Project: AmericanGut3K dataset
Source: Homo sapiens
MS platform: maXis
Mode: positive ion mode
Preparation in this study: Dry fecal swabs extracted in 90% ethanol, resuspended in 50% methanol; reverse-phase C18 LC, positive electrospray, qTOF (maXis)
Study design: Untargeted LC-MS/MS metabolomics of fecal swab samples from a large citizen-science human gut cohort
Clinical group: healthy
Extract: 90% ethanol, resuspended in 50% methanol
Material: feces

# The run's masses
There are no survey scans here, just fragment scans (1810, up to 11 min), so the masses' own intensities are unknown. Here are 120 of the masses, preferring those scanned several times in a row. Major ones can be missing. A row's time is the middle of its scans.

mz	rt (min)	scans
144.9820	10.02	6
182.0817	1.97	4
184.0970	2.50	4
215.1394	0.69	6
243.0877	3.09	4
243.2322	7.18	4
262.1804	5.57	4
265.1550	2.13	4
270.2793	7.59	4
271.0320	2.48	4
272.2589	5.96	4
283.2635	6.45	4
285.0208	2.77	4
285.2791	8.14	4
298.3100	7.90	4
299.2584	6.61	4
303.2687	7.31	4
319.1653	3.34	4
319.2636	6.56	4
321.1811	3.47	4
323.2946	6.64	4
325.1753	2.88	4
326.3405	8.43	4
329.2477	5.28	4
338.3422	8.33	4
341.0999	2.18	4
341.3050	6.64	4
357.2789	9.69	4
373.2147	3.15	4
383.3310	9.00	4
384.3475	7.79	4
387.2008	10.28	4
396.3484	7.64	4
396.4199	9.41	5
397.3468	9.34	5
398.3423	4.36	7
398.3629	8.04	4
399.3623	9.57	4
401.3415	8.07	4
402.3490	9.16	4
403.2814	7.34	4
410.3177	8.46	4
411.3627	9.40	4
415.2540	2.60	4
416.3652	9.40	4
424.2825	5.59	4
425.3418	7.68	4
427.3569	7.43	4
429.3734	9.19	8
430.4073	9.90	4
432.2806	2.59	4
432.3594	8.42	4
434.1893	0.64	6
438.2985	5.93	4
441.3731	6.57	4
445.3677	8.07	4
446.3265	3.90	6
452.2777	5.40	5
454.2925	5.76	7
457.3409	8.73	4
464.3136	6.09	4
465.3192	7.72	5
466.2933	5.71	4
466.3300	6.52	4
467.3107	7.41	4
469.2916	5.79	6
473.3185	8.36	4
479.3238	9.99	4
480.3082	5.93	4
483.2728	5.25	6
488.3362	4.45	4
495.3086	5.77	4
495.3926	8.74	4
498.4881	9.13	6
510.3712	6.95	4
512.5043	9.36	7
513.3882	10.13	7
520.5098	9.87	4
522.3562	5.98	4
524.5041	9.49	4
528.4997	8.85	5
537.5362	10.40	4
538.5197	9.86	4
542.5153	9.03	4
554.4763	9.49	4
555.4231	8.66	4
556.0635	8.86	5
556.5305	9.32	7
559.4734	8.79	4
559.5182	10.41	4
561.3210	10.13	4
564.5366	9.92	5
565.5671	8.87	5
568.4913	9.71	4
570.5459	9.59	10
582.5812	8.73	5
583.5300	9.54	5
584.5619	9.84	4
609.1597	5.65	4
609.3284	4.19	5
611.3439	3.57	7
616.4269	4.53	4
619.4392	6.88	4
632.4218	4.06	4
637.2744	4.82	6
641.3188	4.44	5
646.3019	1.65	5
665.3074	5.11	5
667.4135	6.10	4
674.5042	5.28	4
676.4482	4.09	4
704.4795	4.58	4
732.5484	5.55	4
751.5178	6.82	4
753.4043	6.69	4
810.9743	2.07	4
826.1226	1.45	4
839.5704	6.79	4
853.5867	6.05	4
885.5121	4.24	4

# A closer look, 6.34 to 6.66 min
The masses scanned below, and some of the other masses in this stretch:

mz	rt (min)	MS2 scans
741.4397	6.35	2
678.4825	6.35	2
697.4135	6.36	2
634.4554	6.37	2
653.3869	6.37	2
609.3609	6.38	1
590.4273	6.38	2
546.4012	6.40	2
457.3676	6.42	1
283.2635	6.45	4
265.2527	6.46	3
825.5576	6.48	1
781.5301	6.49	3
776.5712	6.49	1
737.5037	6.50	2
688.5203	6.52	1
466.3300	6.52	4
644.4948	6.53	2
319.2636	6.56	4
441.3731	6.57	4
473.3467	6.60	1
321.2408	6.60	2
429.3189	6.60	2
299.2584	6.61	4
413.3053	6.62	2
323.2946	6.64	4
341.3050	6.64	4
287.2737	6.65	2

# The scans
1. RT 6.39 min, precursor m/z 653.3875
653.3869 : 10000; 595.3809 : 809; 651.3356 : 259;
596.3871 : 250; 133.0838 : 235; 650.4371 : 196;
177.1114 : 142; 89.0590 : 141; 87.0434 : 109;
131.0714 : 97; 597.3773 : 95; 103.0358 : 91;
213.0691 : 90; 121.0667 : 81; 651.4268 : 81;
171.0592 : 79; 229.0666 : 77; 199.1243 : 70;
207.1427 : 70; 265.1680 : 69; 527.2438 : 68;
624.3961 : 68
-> Ion formula C33H58NaO11+; adduct and structure open. This ion alone may not settle the call.
Fragment ions:
  87.0434 = C4H7O2+
  89.0590 = C4H9O2+
  177.1114 = C8H17O4+
  213.0691 = C17H9+
  229.0666 = C8H14NaO6+
  527.2438 = C24H40NaO11+
  653.3869 = C33H58NaO11+ (precursor)

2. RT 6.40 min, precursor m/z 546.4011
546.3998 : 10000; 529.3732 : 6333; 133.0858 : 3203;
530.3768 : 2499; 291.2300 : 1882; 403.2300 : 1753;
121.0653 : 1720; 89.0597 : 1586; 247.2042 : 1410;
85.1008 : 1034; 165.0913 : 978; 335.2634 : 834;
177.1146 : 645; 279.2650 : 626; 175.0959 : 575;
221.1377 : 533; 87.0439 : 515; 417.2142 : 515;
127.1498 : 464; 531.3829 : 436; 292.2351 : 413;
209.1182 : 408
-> Likely formula C29H52O8 ([M+NH4]+, ion C29H56NO8+).
Fragment ions:
  85.1008 = C6H13+
  87.0439 = C4H7O2+
  121.0653 = C8H9O+
  165.0913 = C10H13O2+
  175.0959 = C8H15O4+
  247.2042 = C17H27O+
  291.2300 = C19H31O2+
  403.2300 = C20H35O8+
  529.3732 = C29H53O8+ (NH3 lost)
  546.3998 = C29H56NO8+ (precursor)
Chance of each structure for C29H52O8 [M+NH4]+:
  0.21 CCCCCCC(C)(C)c1ccc(OCCOCCOCCOCCOCCOCCOCCO)cc1
  0.12 CCCCCCCCCc1ccc(OCCOCCOCCOCCOCCOCCOCCO)cc1
  0.67 none of these

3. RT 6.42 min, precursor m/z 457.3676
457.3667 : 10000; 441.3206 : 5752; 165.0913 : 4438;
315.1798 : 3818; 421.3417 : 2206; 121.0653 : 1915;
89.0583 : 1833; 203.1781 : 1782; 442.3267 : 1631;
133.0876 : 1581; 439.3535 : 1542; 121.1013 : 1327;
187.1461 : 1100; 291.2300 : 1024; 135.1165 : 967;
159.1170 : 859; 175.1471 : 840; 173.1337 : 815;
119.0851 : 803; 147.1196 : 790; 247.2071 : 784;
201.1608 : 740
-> Likely formula C30H48O3 ([M+H]+, ion C30H49O3+).

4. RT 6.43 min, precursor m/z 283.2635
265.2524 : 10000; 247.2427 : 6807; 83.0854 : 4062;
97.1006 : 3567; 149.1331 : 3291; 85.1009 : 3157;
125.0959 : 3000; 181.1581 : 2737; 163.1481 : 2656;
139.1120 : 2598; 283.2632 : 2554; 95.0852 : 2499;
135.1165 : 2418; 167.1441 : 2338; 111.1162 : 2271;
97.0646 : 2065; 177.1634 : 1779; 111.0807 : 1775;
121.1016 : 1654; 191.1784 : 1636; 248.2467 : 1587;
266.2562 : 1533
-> Ion formula C18H35O2+; adduct and structure open.
Fragment ions:
  83.0854 = C6H11+
  85.1009 = C6H13+
  95.0852 = C7H11+
  97.0646 = C6H9O+
  97.1006 = C7H13+
  111.0807 = C7H11O+
  111.1162 = C8H15+
  121.1016 = C9H13+
  125.0959 = C8H13O+
  135.1165 = C10H15+
  139.1120 = C9H15O+
  149.1331 = C11H17+
  181.1581 = C12H21O+
  247.2427 = C18H31+ (2 H2O lost)
  265.2524 = C18H33O+ (H2O lost)
  283.2632 = C18H35O2+ (precursor)

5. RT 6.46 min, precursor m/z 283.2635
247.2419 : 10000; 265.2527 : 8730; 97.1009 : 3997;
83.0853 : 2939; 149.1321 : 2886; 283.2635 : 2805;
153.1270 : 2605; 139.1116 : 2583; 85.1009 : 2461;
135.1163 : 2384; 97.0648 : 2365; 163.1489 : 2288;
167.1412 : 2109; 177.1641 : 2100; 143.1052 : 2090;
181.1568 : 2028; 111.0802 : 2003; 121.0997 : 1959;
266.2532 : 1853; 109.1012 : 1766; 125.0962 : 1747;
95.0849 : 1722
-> Ion formula C18H35O2+; adduct and structure open.
Fragment ions:
  83.0853 = C6H11+
  85.1009 = C6H13+
  95.0849 = C7H11+
  97.0648 = C6H9O+
  97.1009 = C7H13+
  109.1012 = C8H13+
  111.0802 = C7H11O+
  125.0962 = C8H13O+
  135.1163 = C10H15+
  139.1116 = C9H15O+
  149.1321 = C11H17+
  153.1270 = C10H17O+
  247.2419 = C18H31+ (2 H2O lost)
  265.2527 = C18H33O+ (H2O lost)
  283.2635 = C18H35O2+ (precursor)

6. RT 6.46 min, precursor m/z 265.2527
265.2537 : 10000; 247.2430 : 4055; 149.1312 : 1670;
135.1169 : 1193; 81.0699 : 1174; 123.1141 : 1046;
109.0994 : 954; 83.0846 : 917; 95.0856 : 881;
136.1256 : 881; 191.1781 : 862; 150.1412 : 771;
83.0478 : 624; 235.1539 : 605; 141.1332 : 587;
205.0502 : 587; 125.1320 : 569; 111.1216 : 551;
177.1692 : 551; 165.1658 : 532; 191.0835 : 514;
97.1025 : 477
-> Ion formula C18H33O+; adduct and structure open.
Fragment ions:
  81.0699 = C6H9+
  83.0846 = C6H11+
  95.0856 = C7H11+
  125.1320 = C9H17+
  135.1169 = C10H15+
  149.1312 = C11H17+
  191.1781 = C14H23+ (C4H10O lost)
  247.2430 = C18H31+ (H2O lost)
  265.2537 = C18H33O+ (precursor)

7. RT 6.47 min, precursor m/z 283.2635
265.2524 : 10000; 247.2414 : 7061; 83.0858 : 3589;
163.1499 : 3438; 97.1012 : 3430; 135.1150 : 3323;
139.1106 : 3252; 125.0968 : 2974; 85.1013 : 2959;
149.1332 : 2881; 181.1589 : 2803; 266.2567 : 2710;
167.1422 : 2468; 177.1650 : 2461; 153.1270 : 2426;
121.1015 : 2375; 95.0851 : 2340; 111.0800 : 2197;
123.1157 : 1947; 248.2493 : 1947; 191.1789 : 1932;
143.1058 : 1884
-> Ion formula C18H35O2+; adduct and structure open.
Fragment ions:
  83.0858 = C6H11+
  85.1013 = C6H13+
  95.0851 = C7H11+
  97.1012 = C7H13+
  111.0800 = C7H11O+
  121.1015 = C9H13+
  123.1157 = C9H15+
  125.0968 = C8H13O+
  139.1106 = C9H15O+
  143.1058 = C8H15O2+
  149.1332 = C11H17+
  153.1270 = C10H17O+
  167.1422 = C11H19O+
  181.1589 = C12H21O+
  247.2414 = C18H31+ (2 H2O lost)
  265.2524 = C18H33O+ (H2O lost)

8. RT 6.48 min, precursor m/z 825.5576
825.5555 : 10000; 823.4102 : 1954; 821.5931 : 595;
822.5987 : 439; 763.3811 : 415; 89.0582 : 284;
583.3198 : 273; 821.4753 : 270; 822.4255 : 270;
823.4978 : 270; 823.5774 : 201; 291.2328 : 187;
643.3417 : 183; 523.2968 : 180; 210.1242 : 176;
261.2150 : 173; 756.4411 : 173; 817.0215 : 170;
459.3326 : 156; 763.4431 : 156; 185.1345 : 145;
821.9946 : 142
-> Best ion formula, uncertain: C40H82NaO15+. This ion alone may not settle the call.

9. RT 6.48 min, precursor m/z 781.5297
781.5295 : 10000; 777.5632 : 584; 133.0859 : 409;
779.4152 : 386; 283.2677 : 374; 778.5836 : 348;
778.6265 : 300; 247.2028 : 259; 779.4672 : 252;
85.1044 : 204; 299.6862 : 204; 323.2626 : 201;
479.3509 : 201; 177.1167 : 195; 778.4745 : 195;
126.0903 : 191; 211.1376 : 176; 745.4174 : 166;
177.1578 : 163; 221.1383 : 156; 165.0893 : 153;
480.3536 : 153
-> Best ion formula, uncertain: C38H78NaO14+. This ion alone may not settle the call.

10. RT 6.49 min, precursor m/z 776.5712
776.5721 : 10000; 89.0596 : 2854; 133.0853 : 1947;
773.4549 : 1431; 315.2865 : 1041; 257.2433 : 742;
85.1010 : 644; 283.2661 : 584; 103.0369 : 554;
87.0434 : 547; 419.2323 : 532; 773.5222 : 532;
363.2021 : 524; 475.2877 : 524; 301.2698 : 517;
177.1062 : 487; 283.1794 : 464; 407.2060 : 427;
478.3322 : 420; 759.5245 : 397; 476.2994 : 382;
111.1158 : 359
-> Best ion formula, uncertain: C38H82NO14+. This scan alone may not settle the call.

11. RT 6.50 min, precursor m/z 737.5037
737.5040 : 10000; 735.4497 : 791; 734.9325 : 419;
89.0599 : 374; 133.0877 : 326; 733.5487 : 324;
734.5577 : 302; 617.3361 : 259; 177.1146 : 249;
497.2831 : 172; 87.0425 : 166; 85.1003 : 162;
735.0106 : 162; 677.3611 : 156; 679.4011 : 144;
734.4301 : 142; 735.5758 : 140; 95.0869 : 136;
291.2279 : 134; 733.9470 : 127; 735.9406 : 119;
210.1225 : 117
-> Best ion formula, uncertain: C36H74NaO13+. This ion alone may not settle the call.

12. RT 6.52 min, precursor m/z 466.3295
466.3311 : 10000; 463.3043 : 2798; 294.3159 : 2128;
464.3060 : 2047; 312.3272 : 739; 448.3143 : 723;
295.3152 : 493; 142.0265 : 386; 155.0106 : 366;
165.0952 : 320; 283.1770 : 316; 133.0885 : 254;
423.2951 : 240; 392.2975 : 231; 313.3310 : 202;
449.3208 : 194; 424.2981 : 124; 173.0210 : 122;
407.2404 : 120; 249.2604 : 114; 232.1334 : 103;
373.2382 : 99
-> Ion formula C23H49NO6P+; adduct and structure open.

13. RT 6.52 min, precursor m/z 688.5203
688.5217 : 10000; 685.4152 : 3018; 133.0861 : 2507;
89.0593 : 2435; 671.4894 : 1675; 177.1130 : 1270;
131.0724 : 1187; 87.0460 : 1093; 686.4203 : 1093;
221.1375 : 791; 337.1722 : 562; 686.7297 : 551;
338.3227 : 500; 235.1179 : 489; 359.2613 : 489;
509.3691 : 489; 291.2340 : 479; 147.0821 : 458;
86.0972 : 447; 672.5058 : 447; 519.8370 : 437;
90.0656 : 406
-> Best ion formula, uncertain: C34H74NO12+.

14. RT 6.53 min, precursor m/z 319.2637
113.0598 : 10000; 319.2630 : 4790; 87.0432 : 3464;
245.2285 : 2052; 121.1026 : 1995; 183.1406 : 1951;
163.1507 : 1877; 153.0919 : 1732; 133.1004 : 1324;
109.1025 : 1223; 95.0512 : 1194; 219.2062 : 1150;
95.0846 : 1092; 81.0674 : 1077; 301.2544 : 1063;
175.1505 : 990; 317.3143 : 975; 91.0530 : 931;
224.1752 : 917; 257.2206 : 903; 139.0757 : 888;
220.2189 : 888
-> Ion formula C21H35O2+; adduct and structure open.
Fragment ions:
  87.0432 = C4H7O2+
  95.0846 = C7H11+
  113.0598 = C6H9O2+
  133.1004 = C10H13+
  139.0757 = C8H11O2+
  319.2630 = C21H35O2+ (precursor)
Chance of each structure for C21H34O2 [M+H]+:
  0.32 3alpha-hydroxy-5alpha-pregnan-20-one, CC(=O)C1CCC2C3CCC4CC(O)CCC4(C)C3CCC12C
  0.07 CC(=O)OC1CCC2C3CCC4CCCCC4(C)C3CCC12C
  0.06 CCOC(=O)C=C(CC=C(C)C)CCC=C(C)CCC=C(C)C
  0.55 none of these

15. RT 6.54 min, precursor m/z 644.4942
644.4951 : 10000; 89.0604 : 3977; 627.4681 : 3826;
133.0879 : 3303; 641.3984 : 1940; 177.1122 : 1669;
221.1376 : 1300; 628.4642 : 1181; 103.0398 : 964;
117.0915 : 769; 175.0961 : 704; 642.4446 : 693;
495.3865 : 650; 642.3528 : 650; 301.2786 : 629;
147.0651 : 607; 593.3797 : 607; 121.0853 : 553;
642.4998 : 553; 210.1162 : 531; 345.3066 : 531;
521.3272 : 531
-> Best ion formula, uncertain: C32H70NO11+.
Fragment ions:
  89.0604 = C4H9O2+
  103.0398 = C4H7O3+
  117.0915 = C6H13O2+
  121.0853 = C5H13O3+
  147.0651 = C6H11O4+
  175.0961 = C8H15O4+
  177.1122 = C8H17O4+
  221.1376 = C10H21O5+
  495.3865 = C26H55O8+
  627.4681 = C32H67O11+ (NH3 lost)
  628.4642 = C31H66NO11+ (CH4 lost)
  644.4951 = C32H70NO11+ (precursor)

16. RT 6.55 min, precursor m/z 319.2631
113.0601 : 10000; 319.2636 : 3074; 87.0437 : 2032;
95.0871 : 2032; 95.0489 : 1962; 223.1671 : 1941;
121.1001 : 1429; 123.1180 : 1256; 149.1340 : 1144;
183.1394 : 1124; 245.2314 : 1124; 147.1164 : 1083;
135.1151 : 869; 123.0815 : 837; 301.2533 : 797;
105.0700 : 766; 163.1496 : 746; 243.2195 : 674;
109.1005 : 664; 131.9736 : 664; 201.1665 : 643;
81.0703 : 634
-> Ion formula C21H35O2+; adduct and structure open. This scan alone may not settle the call.
Fragment ions:
  81.0703 = C6H9+
  87.0437 = C4H7O2+
  95.0489 = C6H7O+
  105.0700 = C8H9+
  109.1005 = C8H13+
  113.0601 = C6H9O2+
  121.1001 = C9H13+
  147.1164 = C11H15+
  301.2533 = C21H33O+ (H2O lost)
  319.2636 = C21H35O2+ (precursor)

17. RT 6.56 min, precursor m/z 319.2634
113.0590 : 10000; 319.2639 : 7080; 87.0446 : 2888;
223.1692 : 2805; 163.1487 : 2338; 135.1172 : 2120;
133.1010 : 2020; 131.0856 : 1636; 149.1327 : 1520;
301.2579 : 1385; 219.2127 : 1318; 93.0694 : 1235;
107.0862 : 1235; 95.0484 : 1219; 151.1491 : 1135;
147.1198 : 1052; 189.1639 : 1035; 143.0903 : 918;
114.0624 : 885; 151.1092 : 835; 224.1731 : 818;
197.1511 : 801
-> Ion formula C21H35O2+; adduct and structure open.
Fragment ions:
  87.0446 = C4H7O2+
  93.0694 = C7H9+
  95.0484 = C6H7O+
  107.0862 = C8H11+
  113.0590 = C6H9O2+
  131.0856 = C10H11+
  133.1010 = C10H13+
  135.1172 = C10H15+
  149.1327 = C11H17+
  163.1487 = C12H19+
  189.1639 = C14H21+
  223.1692 = C14H23O2+ (C7H12 lost)
  319.2639 = C21H35O2+ (precursor)

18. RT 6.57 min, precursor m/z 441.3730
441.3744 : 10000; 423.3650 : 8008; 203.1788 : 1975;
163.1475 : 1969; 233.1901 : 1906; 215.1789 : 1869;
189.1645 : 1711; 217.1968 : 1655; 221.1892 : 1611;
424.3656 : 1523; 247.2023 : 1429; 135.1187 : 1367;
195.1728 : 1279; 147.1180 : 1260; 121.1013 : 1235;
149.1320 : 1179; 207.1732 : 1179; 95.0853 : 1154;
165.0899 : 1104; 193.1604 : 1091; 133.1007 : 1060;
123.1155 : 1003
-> Ion formula C30H49O2+; adduct and structure open.
Fragment ions:
  95.0853 = C7H11+
  121.1013 = C9H13+
  133.1007 = C10H13+
  149.1320 = C11H17+
  163.1475 = C12H19+
  165.0899 = C10H13O2+
  189.1645 = C14H21+
  195.1728 = C13H23O+
  203.1788 = C15H23+
  207.1732 = C14H23O+
  215.1789 = C16H23+
  221.1892 = C15H25O+
  233.1901 = C16H25O+
  441.3744 = C30H49O2+ (precursor)

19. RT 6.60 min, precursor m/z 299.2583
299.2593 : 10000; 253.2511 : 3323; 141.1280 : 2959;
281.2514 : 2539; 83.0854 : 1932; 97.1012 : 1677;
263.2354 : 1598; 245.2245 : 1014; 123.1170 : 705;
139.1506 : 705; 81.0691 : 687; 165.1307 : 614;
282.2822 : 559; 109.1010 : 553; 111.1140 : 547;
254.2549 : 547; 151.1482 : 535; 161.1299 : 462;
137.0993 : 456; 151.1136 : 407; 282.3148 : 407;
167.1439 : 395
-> Likely formula C18H34O3 ([M+H]+, ion C18H35O3+).
Fragment ions:
  81.0691 = C6H9+
  83.0854 = C6H11+
  97.1012 = C7H13+
  109.1010 = C8H13+
  123.1170 = C9H15+
  141.1280 = C9H17O+
  151.1482 = C11H19+
  245.2245 = C18H29+ (3 H2O lost)
  253.2511 = C17H33O+ (CH2O2 lost)
  263.2354 = C18H31O+ (2 H2O lost)
  299.2593 = C18H35O3+ (precursor)
Chance of each structure for C18H34O3 [M+H]+:
  0.26 10-Oxooctadecanoic acid, CCCCCCCCC(=O)CCCCCCCCC(=O)O
  0.05 FA 18:1+1O, CCCCCCCCC1OC1CCCCCCCC(=O)O
  0.69 none of these

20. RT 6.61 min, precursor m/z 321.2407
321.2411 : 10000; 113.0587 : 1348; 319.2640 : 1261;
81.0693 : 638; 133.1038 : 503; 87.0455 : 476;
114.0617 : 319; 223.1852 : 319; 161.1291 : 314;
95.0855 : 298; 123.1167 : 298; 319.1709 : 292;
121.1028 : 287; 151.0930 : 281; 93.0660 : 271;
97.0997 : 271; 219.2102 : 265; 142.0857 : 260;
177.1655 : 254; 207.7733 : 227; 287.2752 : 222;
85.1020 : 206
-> Comes out with scan 19, and the two masses fit one molecule, C18H34O3, as [M+H]+ there and [M+Na]+ here. From this scan alone: Ion formula C20H33O3+; adduct and structure open. This scan alone may not settle the call.

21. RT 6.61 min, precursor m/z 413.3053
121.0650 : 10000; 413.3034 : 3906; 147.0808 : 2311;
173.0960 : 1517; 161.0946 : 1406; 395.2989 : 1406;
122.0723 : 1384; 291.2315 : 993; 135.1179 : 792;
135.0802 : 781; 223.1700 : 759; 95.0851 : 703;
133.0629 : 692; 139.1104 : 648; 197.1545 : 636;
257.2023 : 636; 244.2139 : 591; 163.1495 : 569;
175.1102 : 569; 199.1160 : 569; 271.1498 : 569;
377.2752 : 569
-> Tentatively CC(CCCC(C)C1CCC2C3CCC4=CC(=O)C=CC4(C)C3CCC12C)C(=O)O (C27H40O3, [M+H]+).
Fragment ions:
  95.0851 = C7H11+
  121.0650 = C8H9O+
  122.0723 = C8H10O+•
  135.0802 = C9H11O+
  139.1104 = C9H15O+
  147.0808 = C10H11O+
  173.0960 = C12H13O+
  223.1700 = C14H23O2+
  291.2315 = C19H31O2+
  413.3034 = C27H41O3+ (precursor)
Chance of each structure for C27H40O3 [M+H]+:
  0.63 CC(CCCC(C)C1CCC2C3CCC4=CC(=O)C=CC4(C)C3CCC12C)C(=O)O
  0.10 CC(CO)CCCC(C)C1C(=O)CC2C3CCC4=CC(=O)C=CC4(C)C3CCC21C
  0.27 none of these

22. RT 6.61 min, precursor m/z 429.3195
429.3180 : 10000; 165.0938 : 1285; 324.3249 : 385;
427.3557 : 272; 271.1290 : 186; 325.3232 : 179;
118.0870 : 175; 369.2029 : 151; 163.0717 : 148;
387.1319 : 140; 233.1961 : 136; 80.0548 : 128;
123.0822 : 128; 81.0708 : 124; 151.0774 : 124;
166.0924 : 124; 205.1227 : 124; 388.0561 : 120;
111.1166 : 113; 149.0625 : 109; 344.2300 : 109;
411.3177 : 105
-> Best ion formula, uncertain: C24H45O6+. This scan alone may not settle the call.

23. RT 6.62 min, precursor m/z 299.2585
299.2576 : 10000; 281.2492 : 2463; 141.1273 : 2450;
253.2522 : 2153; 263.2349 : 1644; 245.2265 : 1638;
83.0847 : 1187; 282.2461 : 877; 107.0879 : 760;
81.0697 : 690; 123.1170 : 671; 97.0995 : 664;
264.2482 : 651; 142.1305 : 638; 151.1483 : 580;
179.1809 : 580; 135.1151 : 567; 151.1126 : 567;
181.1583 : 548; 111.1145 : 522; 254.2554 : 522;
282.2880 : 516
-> Likely formula C18H34O3 ([M+H]+, ion C18H35O3+).

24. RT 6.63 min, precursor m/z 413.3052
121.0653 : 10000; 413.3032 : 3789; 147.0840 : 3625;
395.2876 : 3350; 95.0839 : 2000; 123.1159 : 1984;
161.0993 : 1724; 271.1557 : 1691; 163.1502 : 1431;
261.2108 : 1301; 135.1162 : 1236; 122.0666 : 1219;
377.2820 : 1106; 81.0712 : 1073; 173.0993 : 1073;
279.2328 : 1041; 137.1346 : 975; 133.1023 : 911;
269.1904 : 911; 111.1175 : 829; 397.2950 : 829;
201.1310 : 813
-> Ion formula C27H41O3+; adduct and structure open.

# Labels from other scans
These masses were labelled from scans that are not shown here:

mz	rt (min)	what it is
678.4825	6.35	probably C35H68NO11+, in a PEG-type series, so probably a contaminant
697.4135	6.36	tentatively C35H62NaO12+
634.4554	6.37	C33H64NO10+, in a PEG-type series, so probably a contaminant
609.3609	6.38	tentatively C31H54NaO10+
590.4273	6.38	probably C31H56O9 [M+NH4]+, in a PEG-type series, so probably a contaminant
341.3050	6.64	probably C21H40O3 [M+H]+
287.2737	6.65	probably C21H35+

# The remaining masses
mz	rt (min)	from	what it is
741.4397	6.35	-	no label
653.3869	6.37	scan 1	probably C33H58NaO11+
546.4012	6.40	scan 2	probably C29H52O8 [M+NH4]+, in a PEG-type series, so probably a contaminant
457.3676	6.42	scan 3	probably C30H48O3 [M+H]+
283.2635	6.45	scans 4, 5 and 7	C18H35O2+
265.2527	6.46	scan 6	C18H33O+
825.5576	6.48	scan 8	tentatively C40H82NaO15+
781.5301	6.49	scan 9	tentatively C38H78NaO14+
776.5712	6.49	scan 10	tentatively C38H82NO14+
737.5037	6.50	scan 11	tentatively C36H74NaO13+
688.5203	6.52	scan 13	tentatively C34H74NO12+
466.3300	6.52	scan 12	probably C23H49NO6P+
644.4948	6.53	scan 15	tentatively C32H70NO11+
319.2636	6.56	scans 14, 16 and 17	C21H35O2+
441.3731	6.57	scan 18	C30H49O2+
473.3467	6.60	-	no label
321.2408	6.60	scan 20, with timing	probably C20H33O3+, though it may just be [M+Na]+ of the molecule that gives 299.2584 (C18H34O3)
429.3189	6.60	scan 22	tentatively C24H45O6+
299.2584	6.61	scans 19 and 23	probably C18H34O3 [M+H]+
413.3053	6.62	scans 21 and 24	tentatively CC(CCCC(C)C1CCC2C3CCC4=CC(=O)C=CC4(C)C3CCC12C)C(=O)O, C27H40O3 [M+H]+
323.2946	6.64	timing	probably [M+H-H2O]+ of the molecule that gives 341.3050 (C21H40O3)

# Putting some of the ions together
- At 6.64 min, 2 masses probably come from one molecule, C21H40O3: 341.3050 [M+H]+ and 323.2946 [M+H-H2O]+.